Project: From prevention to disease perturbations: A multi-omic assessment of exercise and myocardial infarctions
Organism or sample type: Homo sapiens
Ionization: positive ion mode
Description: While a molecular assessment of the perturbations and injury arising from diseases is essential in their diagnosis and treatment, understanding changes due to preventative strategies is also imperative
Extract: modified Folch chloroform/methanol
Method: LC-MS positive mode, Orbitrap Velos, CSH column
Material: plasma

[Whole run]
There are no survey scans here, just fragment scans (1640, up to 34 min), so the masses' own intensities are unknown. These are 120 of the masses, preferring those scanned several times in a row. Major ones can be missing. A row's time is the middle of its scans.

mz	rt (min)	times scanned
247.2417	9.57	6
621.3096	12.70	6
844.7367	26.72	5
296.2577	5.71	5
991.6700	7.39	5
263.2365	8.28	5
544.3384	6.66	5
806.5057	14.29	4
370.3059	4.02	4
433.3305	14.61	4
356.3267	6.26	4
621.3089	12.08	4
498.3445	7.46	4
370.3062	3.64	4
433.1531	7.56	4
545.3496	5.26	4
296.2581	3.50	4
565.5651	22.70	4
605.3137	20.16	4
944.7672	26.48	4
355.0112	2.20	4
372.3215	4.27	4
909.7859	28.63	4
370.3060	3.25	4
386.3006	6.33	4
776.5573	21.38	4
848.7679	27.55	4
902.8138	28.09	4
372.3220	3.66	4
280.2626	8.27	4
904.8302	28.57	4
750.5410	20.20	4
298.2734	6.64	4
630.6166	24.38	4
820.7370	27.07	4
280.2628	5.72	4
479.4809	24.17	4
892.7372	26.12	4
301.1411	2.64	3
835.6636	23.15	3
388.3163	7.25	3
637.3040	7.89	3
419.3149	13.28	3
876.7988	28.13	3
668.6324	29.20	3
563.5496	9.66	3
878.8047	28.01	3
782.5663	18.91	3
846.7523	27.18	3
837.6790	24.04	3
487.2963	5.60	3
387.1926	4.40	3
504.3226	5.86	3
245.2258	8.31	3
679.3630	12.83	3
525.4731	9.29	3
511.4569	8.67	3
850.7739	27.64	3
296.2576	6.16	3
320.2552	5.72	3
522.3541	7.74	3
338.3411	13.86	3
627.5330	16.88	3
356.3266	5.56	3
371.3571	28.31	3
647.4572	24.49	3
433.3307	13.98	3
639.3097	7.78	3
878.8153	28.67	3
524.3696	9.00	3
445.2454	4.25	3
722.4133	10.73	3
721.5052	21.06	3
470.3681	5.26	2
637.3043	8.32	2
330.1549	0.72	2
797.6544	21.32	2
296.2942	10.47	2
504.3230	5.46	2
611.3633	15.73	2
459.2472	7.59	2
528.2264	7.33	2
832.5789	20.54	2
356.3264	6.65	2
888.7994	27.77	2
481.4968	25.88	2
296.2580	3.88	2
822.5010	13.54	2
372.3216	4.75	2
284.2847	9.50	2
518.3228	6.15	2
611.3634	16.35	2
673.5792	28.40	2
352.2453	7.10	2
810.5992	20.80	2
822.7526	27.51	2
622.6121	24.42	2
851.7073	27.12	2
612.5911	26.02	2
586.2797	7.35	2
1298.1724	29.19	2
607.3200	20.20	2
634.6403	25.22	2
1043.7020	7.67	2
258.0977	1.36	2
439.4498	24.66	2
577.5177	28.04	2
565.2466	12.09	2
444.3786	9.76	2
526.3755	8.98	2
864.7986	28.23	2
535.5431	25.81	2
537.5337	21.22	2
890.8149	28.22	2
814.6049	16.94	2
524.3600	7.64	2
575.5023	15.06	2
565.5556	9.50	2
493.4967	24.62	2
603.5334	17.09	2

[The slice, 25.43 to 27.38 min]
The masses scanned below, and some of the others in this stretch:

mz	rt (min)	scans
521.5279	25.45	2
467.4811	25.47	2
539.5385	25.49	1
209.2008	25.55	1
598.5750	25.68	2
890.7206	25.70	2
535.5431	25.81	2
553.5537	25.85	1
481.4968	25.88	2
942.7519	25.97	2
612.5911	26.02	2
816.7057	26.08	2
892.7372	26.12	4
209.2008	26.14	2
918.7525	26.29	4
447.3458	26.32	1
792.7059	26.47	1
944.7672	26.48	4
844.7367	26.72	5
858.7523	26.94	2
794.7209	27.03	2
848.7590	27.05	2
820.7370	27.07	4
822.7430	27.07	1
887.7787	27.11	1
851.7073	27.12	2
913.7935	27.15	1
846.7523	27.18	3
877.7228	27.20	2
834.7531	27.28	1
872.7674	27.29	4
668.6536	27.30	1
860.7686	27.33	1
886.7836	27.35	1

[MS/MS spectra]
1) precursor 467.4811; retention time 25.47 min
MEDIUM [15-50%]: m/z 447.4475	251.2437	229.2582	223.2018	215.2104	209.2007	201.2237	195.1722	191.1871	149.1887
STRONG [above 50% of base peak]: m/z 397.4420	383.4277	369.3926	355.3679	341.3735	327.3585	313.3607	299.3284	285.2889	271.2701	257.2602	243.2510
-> Best ion formula, uncertain: C31H63O2+. This scan alone may not settle the call. Some main peaks are unassigned, so the spectrum may be mixed.

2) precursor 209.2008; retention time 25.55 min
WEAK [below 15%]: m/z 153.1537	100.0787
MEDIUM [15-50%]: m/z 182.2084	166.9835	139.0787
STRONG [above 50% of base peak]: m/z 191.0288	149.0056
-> Ion formula C13H25N2+; adduct and structure open. This scan alone may not settle the call. Some main peaks are unassigned, so the spectrum may be mixed.

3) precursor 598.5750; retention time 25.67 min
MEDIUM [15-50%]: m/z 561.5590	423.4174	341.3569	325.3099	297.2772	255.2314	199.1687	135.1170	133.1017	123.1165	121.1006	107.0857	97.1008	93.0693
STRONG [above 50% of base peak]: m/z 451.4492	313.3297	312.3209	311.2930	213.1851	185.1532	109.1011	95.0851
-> Likely formula C37H72O4 ([M+NH4]+, ion C37H76NO4+).
Annotated peaks:
  m/z 93.0693 C7H9+
  m/z 95.0851 C7H11+
  m/z 97.1008 C7H13+
  m/z 107.0857 C8H11+
  m/z 109.1011 C8H13+
  m/z 121.1006 C9H13+
  m/z 123.1165 C9H15+
  m/z 133.1017 C10H13+
  m/z 135.1170 C10H15+
  m/z 185.1532 C11H21O2+
  m/z 199.1687 C12H23O2+
  m/z 213.1851 C13H25O2+
  m/z 255.2314 C16H31O2+
  m/z 325.3099 C21H41O2+
  m/z 451.4492 C30H59O2+ (loss of C7H17NO2)

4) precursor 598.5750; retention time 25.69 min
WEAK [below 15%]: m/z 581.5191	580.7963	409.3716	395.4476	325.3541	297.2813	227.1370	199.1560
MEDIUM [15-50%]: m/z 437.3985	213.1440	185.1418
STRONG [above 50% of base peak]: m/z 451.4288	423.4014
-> Best ion formula, uncertain: C37H76NO4+. Some main peaks are unassigned, so the spectrum may be mixed.

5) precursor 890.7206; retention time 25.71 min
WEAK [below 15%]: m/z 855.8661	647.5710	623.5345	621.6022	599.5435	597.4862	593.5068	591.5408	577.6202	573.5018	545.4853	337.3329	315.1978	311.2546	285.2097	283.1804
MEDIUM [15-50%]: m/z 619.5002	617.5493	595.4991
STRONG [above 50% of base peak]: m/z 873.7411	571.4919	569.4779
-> Best ion formula, uncertain: C57H96NO6+.

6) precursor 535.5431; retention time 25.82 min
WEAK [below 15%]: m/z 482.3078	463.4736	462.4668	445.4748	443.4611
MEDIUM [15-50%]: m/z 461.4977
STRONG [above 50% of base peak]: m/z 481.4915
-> Best ion formula, uncertain: C36H71O2+. This scan alone may not settle the call. Some main peaks are unassigned, so the spectrum may be mixed.

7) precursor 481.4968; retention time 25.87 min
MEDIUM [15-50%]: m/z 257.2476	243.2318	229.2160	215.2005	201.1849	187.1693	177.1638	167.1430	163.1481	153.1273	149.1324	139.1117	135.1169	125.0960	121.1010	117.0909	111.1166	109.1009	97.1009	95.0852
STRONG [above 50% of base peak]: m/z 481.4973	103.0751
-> Best ion formula, uncertain: C32H65O2+. Class: Fatty Acyls.
Annotated peaks:
  m/z 95.0852 C7H11+
  m/z 97.1009 C7H13+
  m/z 103.0751 C5H11O2+
  m/z 109.1009 C8H13+
  m/z 111.1166 C8H15+
  m/z 117.0909 C6H13O2+
  m/z 121.1010 C9H13+
  m/z 125.0960 C8H13O+
  m/z 135.1169 C10H15+
  m/z 139.1117 C9H15O+
  m/z 149.1324 C11H17+
  m/z 153.1273 C10H17O+
  m/z 163.1481 C12H19+
  m/z 167.1430 C11H19O+
  m/z 177.1638 C13H21+
  m/z 187.1693 C11H23O2+
  m/z 201.1849 C12H25O2+
  m/z 215.2005 C13H27O2+
  m/z 229.2160 C14H29O2+
  m/z 243.2318 C15H31O2+
  m/z 257.2476 C16H33O2+
  m/z 481.4973 precursor

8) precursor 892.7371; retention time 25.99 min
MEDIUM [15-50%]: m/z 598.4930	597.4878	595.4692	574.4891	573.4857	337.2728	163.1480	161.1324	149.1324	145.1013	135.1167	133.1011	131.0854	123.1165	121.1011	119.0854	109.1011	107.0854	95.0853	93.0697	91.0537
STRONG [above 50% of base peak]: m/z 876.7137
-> triacylglycerol; TG 54:8; C57H94O6; [M+NH4]+.
Annotated peaks:
  m/z 91.0537 C7H7+
  m/z 93.0697 C7H9+
  m/z 95.0853 C7H11+
  m/z 107.0854 C8H11+
  m/z 109.1011 C8H13+
  m/z 119.0854 C9H11+
  m/z 121.1011 C9H13+
  m/z 123.1165 C9H15+
  m/z 131.0854 C10H11+
  m/z 133.1011 C10H13+
  m/z 135.1167 C10H15+
  m/z 145.1013 C11H13+
  m/z 149.1324 C11H17+
  m/z 161.1324 C12H17+
  m/z 163.1480 C12H19+
  m/z 337.2728 C21H37O3+
  m/z 573.4857 C37H65O4+
  m/z 597.4878 C39H65O4+
  m/z 598.4930 C39H66O4+•

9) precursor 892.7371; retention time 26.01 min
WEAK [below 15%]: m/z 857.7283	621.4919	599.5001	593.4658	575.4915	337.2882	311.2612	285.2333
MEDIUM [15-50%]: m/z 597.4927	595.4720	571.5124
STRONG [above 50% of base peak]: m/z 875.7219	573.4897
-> Ion formula C57H98NO6+; adduct and structure open.

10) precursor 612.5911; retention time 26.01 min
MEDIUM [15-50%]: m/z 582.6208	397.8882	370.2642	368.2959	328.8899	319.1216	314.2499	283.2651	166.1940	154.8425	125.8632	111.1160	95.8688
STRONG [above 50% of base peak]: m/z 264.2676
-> Ion formula C38H78NO4+; adduct and structure open.

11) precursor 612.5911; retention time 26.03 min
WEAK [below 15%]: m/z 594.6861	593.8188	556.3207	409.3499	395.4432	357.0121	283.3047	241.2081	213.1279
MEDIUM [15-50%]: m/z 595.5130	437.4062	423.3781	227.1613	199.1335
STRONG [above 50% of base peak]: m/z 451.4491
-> Ion formula C38H78NO4+; adduct and structure open.
Possible structures for C38H74O4 [M+NH4]+ (probability):
  Glycol distearate, CCCCCCCCCCCCCCCCCC(=O)OCCOC(=O)CCCCCCCCCCCCCCCCC, p=0.22
  not listed, p=0.78
Annotated peaks:
  m/z 199.1335 C11H19O3+
  m/z 451.4491 C30H59O2+ (loss of C8H19NO2)

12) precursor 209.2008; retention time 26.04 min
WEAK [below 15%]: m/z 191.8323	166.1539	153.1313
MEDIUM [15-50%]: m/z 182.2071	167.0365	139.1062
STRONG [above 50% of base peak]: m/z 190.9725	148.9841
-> Ion formula C13H25N2+; adduct and structure open. This scan alone may not settle the call. Some main peaks are unassigned, so the spectrum may be mixed.

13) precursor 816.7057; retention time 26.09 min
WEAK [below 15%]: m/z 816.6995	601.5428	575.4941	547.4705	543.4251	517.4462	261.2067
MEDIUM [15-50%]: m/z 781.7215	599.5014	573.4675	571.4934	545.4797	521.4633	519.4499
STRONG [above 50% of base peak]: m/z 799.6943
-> Ion formula C51H94NO6+; adduct and structure open.

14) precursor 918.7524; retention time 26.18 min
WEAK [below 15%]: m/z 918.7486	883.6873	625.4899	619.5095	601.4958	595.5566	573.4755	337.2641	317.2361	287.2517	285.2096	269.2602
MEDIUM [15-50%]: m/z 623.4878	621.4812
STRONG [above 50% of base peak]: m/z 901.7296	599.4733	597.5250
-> Best ion formula, uncertain: C59H100NO6+.
Annotated peaks:
  m/z 597.5250 C40H69O3+
  m/z 901.7296 C59H97O6+ (loss of NH3)
  m/z 918.7486 precursor

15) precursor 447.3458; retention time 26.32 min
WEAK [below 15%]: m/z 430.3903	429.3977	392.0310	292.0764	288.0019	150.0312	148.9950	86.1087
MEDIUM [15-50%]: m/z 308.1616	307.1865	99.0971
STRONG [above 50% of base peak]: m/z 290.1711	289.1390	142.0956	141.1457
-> Best ion formula, uncertain: C28H47O4+. This scan alone may not settle the call. Some main peaks are unassigned, so the spectrum may be mixed.

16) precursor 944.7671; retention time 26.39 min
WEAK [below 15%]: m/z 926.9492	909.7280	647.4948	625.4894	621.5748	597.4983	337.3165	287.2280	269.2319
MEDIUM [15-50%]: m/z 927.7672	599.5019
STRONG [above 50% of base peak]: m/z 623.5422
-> Ion formula C61H102NO6+; adduct and structure open. Class: Glycerolipids.
Annotated peaks:
  m/z 599.5019 C39H67O4+
  m/z 623.5422 C45H69N+•
  m/z 927.7672 C61H101NO5+•

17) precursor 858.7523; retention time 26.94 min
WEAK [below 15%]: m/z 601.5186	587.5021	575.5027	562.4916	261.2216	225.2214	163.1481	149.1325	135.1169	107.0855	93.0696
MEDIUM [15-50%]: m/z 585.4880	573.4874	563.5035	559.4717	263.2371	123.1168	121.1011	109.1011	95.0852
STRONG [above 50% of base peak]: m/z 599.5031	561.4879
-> Lipid: TG 51:4 (C54H96O6, [M+NH4]+).
Annotated peaks:
  m/z 93.0696 C7H9+
  m/z 95.0852 C7H11+
  m/z 107.0855 C8H11+
  m/z 109.1011 C8H13+
  m/z 121.1011 C9H13+
  m/z 123.1168 C9H15+
  m/z 135.1169 C10H15+
  m/z 149.1325 C11H17+
  m/z 163.1481 C12H19+
  m/z 225.2214 C15H29O+
  m/z 261.2216 C18H29O+
  m/z 263.2371 C18H31O+
  m/z 559.4717 C36H63O4+
  m/z 561.4879 C36H65O4+
  m/z 563.5035 C36H67O4+
  m/z 573.4874 C37H65O4+
  m/z 575.5027 C37H67O4+
  m/z 585.4880 C38H65O4+
  m/z 587.5021 C38H67O4+
  m/z 599.5031 C39H67O4+
  m/z 601.5186 C39H69O4+

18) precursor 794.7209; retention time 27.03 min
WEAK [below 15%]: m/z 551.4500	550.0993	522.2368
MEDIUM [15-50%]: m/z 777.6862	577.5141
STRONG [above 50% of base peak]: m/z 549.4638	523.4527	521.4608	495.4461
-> Ion formula C49H96NO6+; adduct and structure open. This scan alone may not settle the call.

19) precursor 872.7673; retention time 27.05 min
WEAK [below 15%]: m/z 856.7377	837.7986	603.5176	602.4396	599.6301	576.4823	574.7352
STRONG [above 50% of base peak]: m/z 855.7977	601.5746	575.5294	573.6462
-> Best ion formula, uncertain: C55H102NO6+. This scan alone may not settle the call.

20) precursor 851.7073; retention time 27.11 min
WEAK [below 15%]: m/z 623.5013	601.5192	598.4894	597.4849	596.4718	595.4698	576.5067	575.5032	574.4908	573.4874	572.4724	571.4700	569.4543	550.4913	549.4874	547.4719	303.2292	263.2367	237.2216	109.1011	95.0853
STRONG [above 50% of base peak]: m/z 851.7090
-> Likely formula C53H96O6 ([M+Na]+, ion C53H96NaO6+).
Annotated peaks:
  m/z 95.0853 C7H11+
  m/z 109.1011 C8H13+
  m/z 237.2216 C16H29O+
  m/z 263.2367 C18H31O+
  m/z 303.2292 C18H32NaO2+
  m/z 547.4719 C35H63O4+
  m/z 549.4874 C35H65O4+
  m/z 573.4874 C37H65O4+
  m/z 575.5032 C37H67O4+
  m/z 595.4698 C37H64NaO4+
  m/z 597.4849 C37H66NaO4+
  m/z 601.5192 C39H69O4+
  m/z 623.5013 C39H68NaO4+
  m/z 851.7090 precursor

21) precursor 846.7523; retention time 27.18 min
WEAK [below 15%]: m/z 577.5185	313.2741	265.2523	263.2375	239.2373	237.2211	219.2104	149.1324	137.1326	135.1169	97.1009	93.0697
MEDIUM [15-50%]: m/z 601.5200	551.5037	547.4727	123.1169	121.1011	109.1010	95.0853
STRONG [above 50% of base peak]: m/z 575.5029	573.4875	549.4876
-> Comes out with scan 20, and together they fit one molecule, C53H96O6, as [M+Na]+ there and [M+NH4]+ here. [M+NH4]+ of TG 50:3, C53H96O6 (rule-based lipid annotation).
Annotated peaks:
  m/z 93.0697 C7H9+
  m/z 95.0853 C7H11+
  m/z 97.1009 C7H13+
  m/z 109.1010 C8H13+
  m/z 121.1011 C9H13+
  m/z 123.1169 C9H15+
  m/z 135.1169 C10H15+
  m/z 137.1326 C10H17+
  m/z 149.1324 C11H17+
  m/z 219.2104 C16H27+
  m/z 237.2211 C16H29O+
  m/z 239.2373 C16H31O+
  m/z 263.2375 C18H31O+
  m/z 265.2523 C18H33O+
  m/z 313.2741 C19H37O3+
  m/z 547.4727 C35H63O4+
  m/z 549.4876 C35H65O4+
  m/z 551.5037 C35H67O4+
  m/z 573.4875 C37H65O4+
  m/z 575.5029 C37H67O4+
  m/z 577.5185 C37H69O4+
  m/z 601.5200 C39H69O4+

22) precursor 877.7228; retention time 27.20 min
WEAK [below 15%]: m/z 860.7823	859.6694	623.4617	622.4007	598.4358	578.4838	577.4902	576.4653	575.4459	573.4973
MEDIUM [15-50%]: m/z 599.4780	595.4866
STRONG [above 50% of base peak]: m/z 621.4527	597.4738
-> Best ion formula, uncertain: C55H98NaO6+. This ion alone may not settle the call.

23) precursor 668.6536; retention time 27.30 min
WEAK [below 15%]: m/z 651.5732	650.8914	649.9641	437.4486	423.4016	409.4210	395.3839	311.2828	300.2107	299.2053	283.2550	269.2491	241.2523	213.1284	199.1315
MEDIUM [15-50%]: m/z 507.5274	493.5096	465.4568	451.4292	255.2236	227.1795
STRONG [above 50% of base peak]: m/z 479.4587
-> Best ion formula, uncertain: C42H86NO4+. Some main peaks are unassigned, so the spectrum may be mixed.

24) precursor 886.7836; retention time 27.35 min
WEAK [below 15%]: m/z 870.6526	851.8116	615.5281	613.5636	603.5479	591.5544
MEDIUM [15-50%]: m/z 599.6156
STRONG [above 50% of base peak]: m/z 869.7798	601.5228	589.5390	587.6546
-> Ion formula C56H104NO6+; adduct and structure open. Class: Glycerolipids.
Annotated peaks:
  m/z 589.5390 C35H73O6+
  m/z 869.7798 C56H103NO5+•

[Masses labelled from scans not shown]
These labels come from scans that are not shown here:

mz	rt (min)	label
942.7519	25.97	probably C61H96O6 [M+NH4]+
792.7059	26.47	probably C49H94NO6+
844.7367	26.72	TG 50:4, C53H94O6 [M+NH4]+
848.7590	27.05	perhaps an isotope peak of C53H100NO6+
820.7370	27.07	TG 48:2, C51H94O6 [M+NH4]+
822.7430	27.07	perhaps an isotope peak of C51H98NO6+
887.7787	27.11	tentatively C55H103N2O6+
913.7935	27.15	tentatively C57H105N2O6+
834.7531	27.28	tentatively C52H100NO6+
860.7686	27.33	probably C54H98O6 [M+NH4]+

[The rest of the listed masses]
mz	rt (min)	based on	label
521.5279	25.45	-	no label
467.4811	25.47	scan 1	tentatively C31H63O2+ (the spectrum may be mixed)
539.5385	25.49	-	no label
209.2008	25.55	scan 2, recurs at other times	probably C13H25N2+ (the spectrum may be mixed) (perhaps background, or a peak's tail)
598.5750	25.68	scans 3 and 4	probably C37H72O4 [M+NH4]+
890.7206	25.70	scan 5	tentatively C57H96NO6+
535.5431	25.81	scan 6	tentatively C36H71O2+ (the spectrum may be mixed)
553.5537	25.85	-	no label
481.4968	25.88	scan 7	tentatively C32H65O2+
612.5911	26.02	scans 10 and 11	probably C38H78NO4+
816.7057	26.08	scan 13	probably C51H94NO6+
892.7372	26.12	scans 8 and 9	TG 54:8, C57H94O6 [M+NH4]+
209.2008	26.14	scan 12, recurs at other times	probably C13H25N2+ (the spectrum may be mixed) (perhaps background, or a peak's tail)
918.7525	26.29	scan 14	tentatively C59H100NO6+
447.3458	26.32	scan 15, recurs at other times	tentatively C28H47O4+ (the spectrum may be mixed) (perhaps background, or a peak's tail)
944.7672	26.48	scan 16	C61H102NO6+
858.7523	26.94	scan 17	TG 51:4, C54H96O6 [M+NH4]+
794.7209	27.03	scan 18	probably C49H96NO6+
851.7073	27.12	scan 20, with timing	probably [M+Na]+ of the molecule that gives 846.7523 (TG 50:3)
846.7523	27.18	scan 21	TG 50:3, C53H96O6 [M+NH4]+
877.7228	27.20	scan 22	tentatively C55H98NaO6+
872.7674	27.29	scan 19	tentatively C55H102NO6+
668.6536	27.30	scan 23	tentatively C42H86NO4+ (the spectrum may be mixed)
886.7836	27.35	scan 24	C56H104NO6+

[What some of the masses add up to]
- At 27.18 min, 2 masses probably come from one molecule, TG 50:3 (C53H96O6): 846.7523 [M+NH4]+ and 851.7073 [M+Na]+.